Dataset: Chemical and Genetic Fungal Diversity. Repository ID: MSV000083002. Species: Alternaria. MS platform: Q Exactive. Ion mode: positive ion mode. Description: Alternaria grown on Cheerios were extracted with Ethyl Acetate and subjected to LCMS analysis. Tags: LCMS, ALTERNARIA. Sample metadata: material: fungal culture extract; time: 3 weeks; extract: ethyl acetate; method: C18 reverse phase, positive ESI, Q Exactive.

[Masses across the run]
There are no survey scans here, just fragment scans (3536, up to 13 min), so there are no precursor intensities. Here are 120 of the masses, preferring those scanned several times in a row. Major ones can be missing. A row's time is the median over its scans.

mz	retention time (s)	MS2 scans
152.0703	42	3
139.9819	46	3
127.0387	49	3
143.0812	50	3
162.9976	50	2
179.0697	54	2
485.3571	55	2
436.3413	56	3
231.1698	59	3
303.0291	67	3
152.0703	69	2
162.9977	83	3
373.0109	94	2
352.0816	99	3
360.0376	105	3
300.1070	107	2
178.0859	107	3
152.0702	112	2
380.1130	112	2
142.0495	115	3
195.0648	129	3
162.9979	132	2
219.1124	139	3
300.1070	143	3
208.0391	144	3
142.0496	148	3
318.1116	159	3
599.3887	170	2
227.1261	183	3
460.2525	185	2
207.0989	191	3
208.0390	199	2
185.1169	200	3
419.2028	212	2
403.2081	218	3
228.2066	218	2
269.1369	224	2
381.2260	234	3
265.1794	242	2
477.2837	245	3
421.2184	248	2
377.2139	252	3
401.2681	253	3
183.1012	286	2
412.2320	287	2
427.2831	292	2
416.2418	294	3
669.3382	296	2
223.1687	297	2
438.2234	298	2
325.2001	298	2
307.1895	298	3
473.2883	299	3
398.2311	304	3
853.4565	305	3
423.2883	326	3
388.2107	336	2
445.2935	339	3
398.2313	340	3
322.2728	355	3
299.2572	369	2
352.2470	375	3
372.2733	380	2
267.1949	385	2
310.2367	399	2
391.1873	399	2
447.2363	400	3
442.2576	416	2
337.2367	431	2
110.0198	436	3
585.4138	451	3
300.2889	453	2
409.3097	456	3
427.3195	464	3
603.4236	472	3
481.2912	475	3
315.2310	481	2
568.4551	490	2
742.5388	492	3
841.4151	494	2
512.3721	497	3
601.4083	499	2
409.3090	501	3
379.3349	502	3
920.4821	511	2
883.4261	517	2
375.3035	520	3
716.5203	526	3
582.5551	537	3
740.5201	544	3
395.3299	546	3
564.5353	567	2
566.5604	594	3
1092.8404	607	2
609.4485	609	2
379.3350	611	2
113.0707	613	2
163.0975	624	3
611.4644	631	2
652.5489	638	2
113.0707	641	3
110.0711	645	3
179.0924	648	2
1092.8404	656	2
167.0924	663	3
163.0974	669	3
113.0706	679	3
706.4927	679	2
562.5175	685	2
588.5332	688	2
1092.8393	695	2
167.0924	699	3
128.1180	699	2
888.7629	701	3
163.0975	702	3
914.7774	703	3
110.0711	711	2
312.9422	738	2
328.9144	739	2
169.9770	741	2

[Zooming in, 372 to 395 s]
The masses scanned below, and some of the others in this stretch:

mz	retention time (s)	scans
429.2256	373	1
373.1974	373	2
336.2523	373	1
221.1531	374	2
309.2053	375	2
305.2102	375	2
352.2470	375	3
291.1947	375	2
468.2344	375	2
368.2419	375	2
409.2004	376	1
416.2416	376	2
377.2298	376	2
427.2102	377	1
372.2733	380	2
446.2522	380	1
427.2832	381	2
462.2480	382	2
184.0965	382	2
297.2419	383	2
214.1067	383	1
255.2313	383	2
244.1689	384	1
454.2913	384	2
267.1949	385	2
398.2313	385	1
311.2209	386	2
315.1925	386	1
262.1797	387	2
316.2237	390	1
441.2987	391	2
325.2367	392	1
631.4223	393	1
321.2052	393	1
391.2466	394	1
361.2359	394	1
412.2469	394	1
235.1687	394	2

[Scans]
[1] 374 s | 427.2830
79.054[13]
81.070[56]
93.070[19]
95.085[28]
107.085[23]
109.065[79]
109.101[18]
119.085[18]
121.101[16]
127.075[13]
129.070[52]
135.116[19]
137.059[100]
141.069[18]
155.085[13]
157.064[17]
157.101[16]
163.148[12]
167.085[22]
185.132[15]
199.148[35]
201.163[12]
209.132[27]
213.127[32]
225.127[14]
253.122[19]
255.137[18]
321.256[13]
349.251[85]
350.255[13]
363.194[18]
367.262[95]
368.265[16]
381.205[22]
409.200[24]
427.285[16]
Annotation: The ion is C27H39O4+. Estimated probability 0.99.
Assigned peaks: 79.054 C6H7+ | 81.070 C6H9+ | 93.070 C7H9+ | 95.085 C7H11+ | 107.085 C8H11+ | 109.065 C7H9O+ | 109.101 C8H13+ | 119.085 C9H11+ | 127.075 C7H11O2+ | 129.070 C10H9+ | 135.116 C10H15+ | 137.059 C8H9O2+ | 141.069 C11H9+ | 155.085 C12H11+ | 157.064 C11H9O+ | 157.101 C12H13+ | 163.148 C12H19+ | 167.085 C13H11+ | 185.132 C14H17+ | 199.148 C15H19+ | 201.163 C15H21+ | 209.132 C16H17+ | 213.127 C15H17O+ | 225.127 C16H17O+ | 253.122 C17H17O2+ | 255.137 C17H19O2+ | 321.256 C24H33+ | 349.251 C25H33O+ | 367.262 C25H35O2+ | 427.285 precursor

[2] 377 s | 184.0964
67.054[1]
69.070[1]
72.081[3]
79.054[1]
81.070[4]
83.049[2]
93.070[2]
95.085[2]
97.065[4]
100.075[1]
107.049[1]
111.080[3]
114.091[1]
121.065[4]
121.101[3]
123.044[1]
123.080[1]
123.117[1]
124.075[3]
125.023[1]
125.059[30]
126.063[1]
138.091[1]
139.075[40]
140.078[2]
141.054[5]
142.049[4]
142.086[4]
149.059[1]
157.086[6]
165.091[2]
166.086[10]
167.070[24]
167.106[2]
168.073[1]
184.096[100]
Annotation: C9H14NO3+; most likely C9H13NO3 as [M+H]+. No structure assigned. Estimated probability 0.92.
Assigned peaks: 72.081 C4H10N+ | 81.070 C6H9+ | 83.049 C5H7O+ | 93.070 C7H9+ | 95.085 C7H11+ | 97.065 C6H9O+ | 111.080 C7H11O+ | 121.065 C8H9O+ | 124.075 C7H10NO+ | 125.059 C7H9O2+ | 139.075 C8H11O2+ | 141.054 C7H9O3+ | 142.049 C6H8NO3+ | 142.086 C7H12NO2+ | 157.086 C8H13O3+ | 166.086 C9H12NO2+ | 167.070 C9H11O3+ | 184.096 precursor
Chance of each structure for C9H13NO3 [M+H]+: 0.15 3-Aipta, CC(=O)C1=C(O)C(C(C)C)NC1=O | 0.85 not listed

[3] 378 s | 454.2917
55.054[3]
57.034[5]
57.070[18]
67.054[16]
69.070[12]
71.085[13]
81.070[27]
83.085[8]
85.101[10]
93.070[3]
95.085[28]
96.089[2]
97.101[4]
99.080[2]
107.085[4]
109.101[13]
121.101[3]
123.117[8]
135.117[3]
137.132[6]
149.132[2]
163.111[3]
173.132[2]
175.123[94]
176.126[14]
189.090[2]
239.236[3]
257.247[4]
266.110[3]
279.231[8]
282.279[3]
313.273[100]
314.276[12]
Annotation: Lipid: LPE 16:0 (C21H44NO7P, [M+H]+).
Assigned peaks: 57.034 C3H5O+ | 57.070 C4H9+ | 67.054 C5H7+ | 69.070 C5H9+ | 71.085 C5H11+ | 81.070 C6H9+ | 83.085 C6H11+ | 85.101 C6H13+ | 95.085 C7H11+ | 97.101 C7H13+ | 109.101 C8H13+ | 123.117 C9H15+ | 137.132 C10H17+ | 279.231 C18H31O2+ | 313.273 C19H37O3+

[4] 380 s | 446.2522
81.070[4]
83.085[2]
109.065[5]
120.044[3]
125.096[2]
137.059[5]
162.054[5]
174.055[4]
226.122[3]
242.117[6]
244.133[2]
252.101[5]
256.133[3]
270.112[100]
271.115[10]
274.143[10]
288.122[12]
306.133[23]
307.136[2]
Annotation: The ion is C25H36NO6+. Estimated probability 0.93.
Assigned peaks: 81.070 C6H9+ | 109.065 C7H9O+ | 137.059 C8H9O2+ | 162.054 C9H8NO2+ | 242.117 C15H16NO2+ | 270.112 C16H16NO3+ | 274.143 C16H20NO3+ | 288.122 C16H18NO4+ | 306.133 C16H20NO5+

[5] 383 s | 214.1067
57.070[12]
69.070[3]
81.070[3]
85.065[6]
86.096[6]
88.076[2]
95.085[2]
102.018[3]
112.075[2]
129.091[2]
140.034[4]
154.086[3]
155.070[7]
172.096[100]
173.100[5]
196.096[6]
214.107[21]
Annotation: The ion is C10H16NO4+. Estimated probability 1.00.
Assigned peaks: 57.070 C4H9+ | 85.065 C5H9O+ | 86.096 C5H12N+ | 155.070 C8H11O3+ | 172.096 C8H14NO3+ | 196.096 C10H14NO3+ | 214.107 precursor

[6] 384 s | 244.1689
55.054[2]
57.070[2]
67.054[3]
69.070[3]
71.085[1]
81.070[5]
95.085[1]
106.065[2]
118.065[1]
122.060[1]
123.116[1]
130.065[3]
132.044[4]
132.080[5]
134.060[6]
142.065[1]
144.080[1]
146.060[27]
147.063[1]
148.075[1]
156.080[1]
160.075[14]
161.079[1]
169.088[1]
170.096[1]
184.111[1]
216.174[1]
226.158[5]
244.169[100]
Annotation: The ion is C16H22NO+. Estimated probability 0.99.
Assigned peaks: 55.054 C4H7+ | 57.070 C4H9+ | 67.054 C5H7+ | 69.070 C5H9+ | 81.070 C6H9+ | 106.065 C7H8N+ | 118.065 C8H8N+ | 122.060 C7H8NO+ | 130.065 C9H8N+ | 132.044 C8H6NO+ | 132.080 C9H10N+ | 134.060 C8H8NO+ | 146.060 C9H8NO+ | 160.075 C10H10NO+ | 170.096 C12H12N+ | 226.158 C16H20N+ | 244.169 precursor

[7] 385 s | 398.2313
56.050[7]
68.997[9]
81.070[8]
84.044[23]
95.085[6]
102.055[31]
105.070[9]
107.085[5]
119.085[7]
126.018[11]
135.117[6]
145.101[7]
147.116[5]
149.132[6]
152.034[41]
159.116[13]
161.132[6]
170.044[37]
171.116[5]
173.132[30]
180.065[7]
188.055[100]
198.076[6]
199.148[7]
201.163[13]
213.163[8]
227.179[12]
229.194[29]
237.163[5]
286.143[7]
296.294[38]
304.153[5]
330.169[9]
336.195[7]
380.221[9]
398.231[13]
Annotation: C24H32NO4+; most likely C24H31NO4 as [M+H]+. No structure assigned. Estimated probability 0.93. Likely class: Pyrrolines.
Assigned peaks: 56.050 C3H6N+ | 68.997 C3HO2+ | 81.070 C6H9+ | 84.044 C4H6NO+ | 95.085 C7H11+ | 102.055 C4H8NO2+ | 105.070 C8H9+ | 107.085 C8H11+ | 119.085 C9H11+ | 126.018 C5H4NO3+ | 135.117 C10H15+ | 145.101 C11H13+ | 147.116 C11H15+ | 149.132 C11H17+ | 152.034 C7H6NO3+ | 159.116 C12H15+ | 161.132 C12H17+ | 170.044 C7H8NO4+ | 171.116 C13H15+ | 173.132 C13H17+ | 180.065 C9H10NO3+ | 198.076 C9H12NO4+ | 199.148 C15H19+ | 201.163 C15H21+ | 213.163 C16H21+ | 227.179 C17H23+ | 229.194 C17H25+ | 237.163 C18H21+ | 286.143 C17H20NO3+ | 304.153 C17H22NO4+ | 330.169 C19H24NO4+ | 336.195 C22H26NO2+ | 380.221 C24H30NO3+ | 398.231 precursor
Chance of each structure for C24H31NO4 [M+H]+: 0.15 Altercrasin E, CC=CC1C=C2C=CC3CC(C)CCC3C2(C)C(=O)C12C(=O)NC(C(C)O)C2=O | 0.10 CC=CC=CC1C=CC2CC(C)C=CC2C1(C)C(O)=C1C(=O)NC(C(C)O)C1=O (in silico) | 0.75 not listed

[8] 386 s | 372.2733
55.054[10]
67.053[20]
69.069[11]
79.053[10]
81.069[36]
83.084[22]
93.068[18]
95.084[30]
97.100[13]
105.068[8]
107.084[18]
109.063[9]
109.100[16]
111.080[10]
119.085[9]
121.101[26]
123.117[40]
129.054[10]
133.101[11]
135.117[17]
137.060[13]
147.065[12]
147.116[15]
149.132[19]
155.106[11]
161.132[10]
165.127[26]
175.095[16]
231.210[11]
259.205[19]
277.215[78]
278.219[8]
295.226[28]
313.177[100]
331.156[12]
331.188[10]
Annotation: C20H38NO5+; most likely C20H34O5 as [M+NH4]+. No structure assigned. Estimated probability 0.96.
Assigned peaks: 55.054 C4H7+ | 67.053 C5H7+ | 69.069 C5H9+ | 111.080 C7H11O+ | 119.085 C9H11+ | 123.117 C9H15+ | 129.054 C6H9O3+ | 135.117 C10H15+ | 137.060 C8H9O2+ | 147.065 C6H11O4+ | 147.116 C11H15+ | 149.132 C11H17+ | 155.106 C9H15O2+ | 161.132 C12H17+ | 165.127 C11H17O+ | 231.210 C17H27+ | 259.205 C18H27O+ | 277.215 C18H29O2+ | 295.226 C18H31O3+

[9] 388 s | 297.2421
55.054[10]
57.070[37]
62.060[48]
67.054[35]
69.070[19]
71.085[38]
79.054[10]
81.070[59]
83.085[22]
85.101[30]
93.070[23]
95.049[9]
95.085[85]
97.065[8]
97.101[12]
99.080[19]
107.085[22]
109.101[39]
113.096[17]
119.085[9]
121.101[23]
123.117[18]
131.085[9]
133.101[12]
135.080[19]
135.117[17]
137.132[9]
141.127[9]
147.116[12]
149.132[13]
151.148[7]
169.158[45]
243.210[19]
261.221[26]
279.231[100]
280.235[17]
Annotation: The ion is C18H33O3+. Estimated probability 1.00.
Assigned peaks: 55.054 C4H7+ | 57.070 C4H9+ | 67.054 C5H7+ | 69.070 C5H9+ | 71.085 C5H11+ | 79.054 C6H7+ | 81.070 C6H9+ | 83.085 C6H11+ | 85.101 C6H13+ | 93.070 C7H9+ | 95.049 C6H7O+ | 95.085 C7H11+ | 97.065 C6H9O+ | 97.101 C7H13+ | 99.080 C6H11O+ | 107.085 C8H11+ | 109.101 C8H13+ | 113.096 C7H13O+ | 119.085 C9H11+ | 123.117 C9H15+ | 131.085 C10H11+ | 135.080 C9H11O+ | 135.117 C10H15+ | 137.132 C10H17+ | 141.127 C9H17O+ | 147.116 C11H15+ | 149.132 C11H17+ | 151.148 C11H19+ | 169.158 C11H21O+ | 243.210 C18H27+ | 261.221 C18H29O+ | 279.231 C18H31O2+

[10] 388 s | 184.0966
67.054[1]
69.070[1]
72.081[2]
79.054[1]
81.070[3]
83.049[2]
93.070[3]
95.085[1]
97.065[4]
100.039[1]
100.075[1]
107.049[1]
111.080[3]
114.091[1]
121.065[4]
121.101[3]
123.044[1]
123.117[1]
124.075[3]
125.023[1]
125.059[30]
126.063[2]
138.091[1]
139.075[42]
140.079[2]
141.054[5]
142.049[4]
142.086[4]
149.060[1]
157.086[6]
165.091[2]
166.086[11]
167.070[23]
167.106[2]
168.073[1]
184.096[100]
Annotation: C9H14NO3+; most likely C9H13NO3 as [M+H]+. No structure assigned. Estimated probability 0.92.
Assigned peaks: 72.081 C4H10N+ | 81.070 C6H9+ | 83.049 C5H7O+ | 93.070 C7H9+ | 97.065 C6H9O+ | 111.080 C7H11O+ | 121.065 C8H9O+ | 124.075 C7H10NO+ | 125.059 C7H9O2+ | 139.075 C8H11O2+ | 141.054 C7H9O3+ | 142.049 C6H8NO3+ | 142.086 C7H12NO2+ | 157.086 C8H13O3+ | 166.086 C9H12NO2+ | 167.070 C9H11O3+ | 184.096 precursor
Chance of each structure for C9H13NO3 [M+H]+: 0.15 3-Aipta, CC(=O)C1=C(O)C(C(C)C)NC1=O | 0.85 not listed

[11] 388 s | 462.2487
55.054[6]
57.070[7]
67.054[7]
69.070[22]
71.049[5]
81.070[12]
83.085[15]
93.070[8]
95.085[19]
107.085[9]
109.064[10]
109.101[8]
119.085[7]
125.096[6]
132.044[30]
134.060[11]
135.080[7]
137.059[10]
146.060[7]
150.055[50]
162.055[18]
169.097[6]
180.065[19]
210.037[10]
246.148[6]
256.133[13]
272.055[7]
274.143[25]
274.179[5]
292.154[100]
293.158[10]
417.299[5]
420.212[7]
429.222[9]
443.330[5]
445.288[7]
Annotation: Small ions: 169.097 C8H13N2O2+, 137.059 C8H9O2+, 135.080 C9H11O+, 125.096 C8H13O+, 119.085 C9H11+, 109.101 C8H13+, 109.064 C7H9O+, 107.085 C8H11+, 95.085 C7H11+, 93.070 C7H9+, 83.085 C6H11+, 81.070 C6H9+, 71.049 C4H7O+, 69.070 C5H9+, 67.054 C5H7+, 57.070 C4H9+, 55.054 C4H7+. Ranked ion formulas (unconfirmed): C25H36NO7+, score 0.17. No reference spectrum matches.

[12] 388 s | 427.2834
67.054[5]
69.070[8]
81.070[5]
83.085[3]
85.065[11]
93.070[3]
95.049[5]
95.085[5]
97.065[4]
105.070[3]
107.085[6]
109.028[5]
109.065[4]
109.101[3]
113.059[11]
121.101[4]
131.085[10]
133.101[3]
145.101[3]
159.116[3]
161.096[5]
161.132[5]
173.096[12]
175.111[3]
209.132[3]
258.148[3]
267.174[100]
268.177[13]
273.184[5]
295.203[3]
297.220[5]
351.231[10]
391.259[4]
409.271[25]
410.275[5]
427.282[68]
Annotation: The ion is C27H39O4+. Estimated probability 0.99. Likely class: Steroids and steroid derivatives.
Assigned peaks: 67.054 C5H7+ | 69.070 C5H9+ | 81.070 C6H9+ | 85.065 C5H9O+ | 95.049 C6H7O+ | 95.085 C7H11+ | 107.085 C8H11+ | 109.028 C6H5O2+ | 109.065 C7H9O+ | 113.059 C6H9O2+ | 131.085 C10H11+ | 161.096 C11H13O+ | 161.132 C12H17+ | 173.096 C12H13O+ | 267.174 C19H23O+ | 273.184 C18H25O2+ | 297.220 C21H29O+ | 351.231 C24H31O2+ | 427.282 precursor

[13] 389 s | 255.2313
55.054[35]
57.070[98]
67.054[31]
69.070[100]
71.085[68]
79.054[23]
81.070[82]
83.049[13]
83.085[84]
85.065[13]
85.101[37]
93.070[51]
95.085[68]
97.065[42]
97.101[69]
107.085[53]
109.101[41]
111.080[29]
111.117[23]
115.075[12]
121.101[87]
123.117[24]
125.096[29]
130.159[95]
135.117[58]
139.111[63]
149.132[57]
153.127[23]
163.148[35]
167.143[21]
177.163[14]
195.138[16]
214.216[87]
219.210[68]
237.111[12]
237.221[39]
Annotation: The ion is C16H31O2+. Estimated probability 1.00.
Assigned peaks: 55.054 C4H7+ | 57.070 C4H9+ | 67.054 C5H7+ | 69.070 C5H9+ | 71.085 C5H11+ | 79.054 C6H7+ | 81.070 C6H9+ | 83.049 C5H7O+ | 83.085 C6H11+ | 85.065 C5H9O+ | 85.101 C6H13+ | 93.070 C7H9+ | 95.085 C7H11+ | 97.065 C6H9O+ | 97.101 C7H13+ | 107.085 C8H11+ | 109.101 C8H13+ | 111.080 C7H11O+ | 111.117 C8H15+ | 115.075 C6H11O2+ | 123.117 C9H15+ | 125.096 C8H13O+ | 135.117 C10H15+ | 139.111 C9H15O+ | 153.127 C10H17O+ | 167.143 C11H19O+ | 177.163 C13H21+ | 219.210 C16H27+ | 237.221 C16H29O+

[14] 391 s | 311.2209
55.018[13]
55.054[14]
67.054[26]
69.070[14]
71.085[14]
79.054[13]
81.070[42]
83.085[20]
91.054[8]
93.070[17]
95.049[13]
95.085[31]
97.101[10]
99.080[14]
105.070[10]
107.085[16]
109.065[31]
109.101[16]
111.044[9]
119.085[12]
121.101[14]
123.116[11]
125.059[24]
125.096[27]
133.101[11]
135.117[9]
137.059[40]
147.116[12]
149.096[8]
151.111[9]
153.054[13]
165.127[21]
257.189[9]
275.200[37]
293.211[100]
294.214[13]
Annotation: The ion is C18H31O4+. Estimated probability 1.00.
Assigned peaks: 55.018 C3H3O+ | 55.054 C4H7+ | 67.054 C5H7+ | 69.070 C5H9+ | 71.085 C5H11+ | 79.054 C6H7+ | 81.070 C6H9+ | 83.085 C6H11+ | 91.054 C7H7+ | 93.070 C7H9+ | 95.049 C6H7O+ | 95.085 C7H11+ | 97.101 C7H13+ | 99.080 C6H11O+ | 105.070 C8H9+ | 107.085 C8H11+ | 109.065 C7H9O+ | 109.101 C8H13+ | 111.044 C6H7O2+ | 119.085 C9H11+ | 123.116 C9H15+ | 125.059 C7H9O2+ | 125.096 C8H13O+ | 135.117 C10H15+ | 137.059 C8H9O2+ | 147.116 C11H15+ | 149.096 C10H13O+ | 151.111 C10H15O+ | 153.054 C8H9O3+ | 165.127 C11H17O+ | 257.189 C18H25O+ | 275.200 C18H27O2+ | 293.211 C18H29O3+

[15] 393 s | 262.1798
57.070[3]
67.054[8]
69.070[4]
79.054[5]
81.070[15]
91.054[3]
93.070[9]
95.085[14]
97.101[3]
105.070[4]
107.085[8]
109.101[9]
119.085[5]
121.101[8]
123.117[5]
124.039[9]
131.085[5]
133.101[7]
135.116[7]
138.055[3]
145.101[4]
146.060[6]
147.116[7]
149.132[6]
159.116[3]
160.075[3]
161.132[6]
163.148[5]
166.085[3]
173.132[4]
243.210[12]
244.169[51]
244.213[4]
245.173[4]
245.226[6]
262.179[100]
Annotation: The ion is C16H24NO2+. Estimated probability 1.00.
Assigned peaks: 57.070 C4H9+ | 67.054 C5H7+ | 69.070 C5H9+ | 79.054 C6H7+ | 81.070 C6H9+ | 91.054 C7H7+ | 93.070 C7H9+ | 95.085 C7H11+ | 97.101 C7H13+ | 105.070 C8H9+ | 107.085 C8H11+ | 109.101 C8H13+ | 119.085 C9H11+ | 123.117 C9H15+ | 124.039 C6H6NO2+ | 131.085 C10H11+ | 135.116 C10H15+ | 138.055 C7H8NO2+ | 145.101 C11H13+ | 146.060 C9H8NO+ | 147.116 C11H15+ | 149.132 C11H17+ | 159.116 C12H15+ | 160.075 C10H10NO+ | 161.132 C12H17+ | 163.148 C12H19+ | 166.085 C9H12NO2+ | 173.132 C13H17+ | 244.169 C16H22NO+ | 262.179 precursor

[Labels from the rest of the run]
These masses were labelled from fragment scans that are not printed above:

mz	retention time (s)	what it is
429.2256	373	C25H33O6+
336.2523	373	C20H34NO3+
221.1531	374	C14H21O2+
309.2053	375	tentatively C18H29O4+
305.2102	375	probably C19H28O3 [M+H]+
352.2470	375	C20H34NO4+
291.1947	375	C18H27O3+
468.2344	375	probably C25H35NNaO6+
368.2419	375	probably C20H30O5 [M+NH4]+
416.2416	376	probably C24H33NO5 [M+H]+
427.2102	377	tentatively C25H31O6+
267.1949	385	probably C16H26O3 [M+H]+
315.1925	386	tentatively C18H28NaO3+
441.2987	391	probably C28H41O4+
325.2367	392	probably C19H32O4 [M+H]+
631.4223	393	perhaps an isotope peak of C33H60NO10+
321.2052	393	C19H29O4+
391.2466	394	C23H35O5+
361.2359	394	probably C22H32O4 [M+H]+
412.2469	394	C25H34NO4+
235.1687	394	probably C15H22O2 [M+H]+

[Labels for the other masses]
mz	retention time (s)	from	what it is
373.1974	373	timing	probably [M+Na]+ of the molecule that gives 368.2419 (C20H30O5)
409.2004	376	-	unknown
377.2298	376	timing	probably [M+Na]+ of the molecule that gives 372.2733 (C20H34O5)
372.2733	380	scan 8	probably C20H34O5 [M+NH4]+
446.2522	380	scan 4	C25H36NO6+
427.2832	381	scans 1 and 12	C27H39O4+
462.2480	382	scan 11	unknown
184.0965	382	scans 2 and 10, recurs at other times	probably C9H13NO3 [M+H]+ (perhaps background, or a peak's tail)
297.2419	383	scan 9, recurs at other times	C18H33O3+ (perhaps background, or a peak's tail)
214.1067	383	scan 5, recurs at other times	C10H16NO4+ (perhaps background, or a peak's tail)
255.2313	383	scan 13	C16H31O2+
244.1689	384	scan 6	C16H22NO+
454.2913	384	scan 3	LPE 16:0, C21H44NO7P [M+H]+
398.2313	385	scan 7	probably C24H31NO4 [M+H]+
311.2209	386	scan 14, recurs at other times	C18H31O4+ (perhaps background, or a peak's tail)
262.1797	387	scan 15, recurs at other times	C16H24NO2+ (perhaps background, or a peak's tail)
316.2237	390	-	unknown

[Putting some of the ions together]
- At 375 s, 2 masses probably come from one molecule, C20H30O5: 368.2419 [M+NH4]+ and 373.1974 [M+Na]+.
- At 380 s, 2 masses probably come from one molecule, C20H34O5: 372.2733 [M+NH4]+ and 377.2298 [M+Na]+.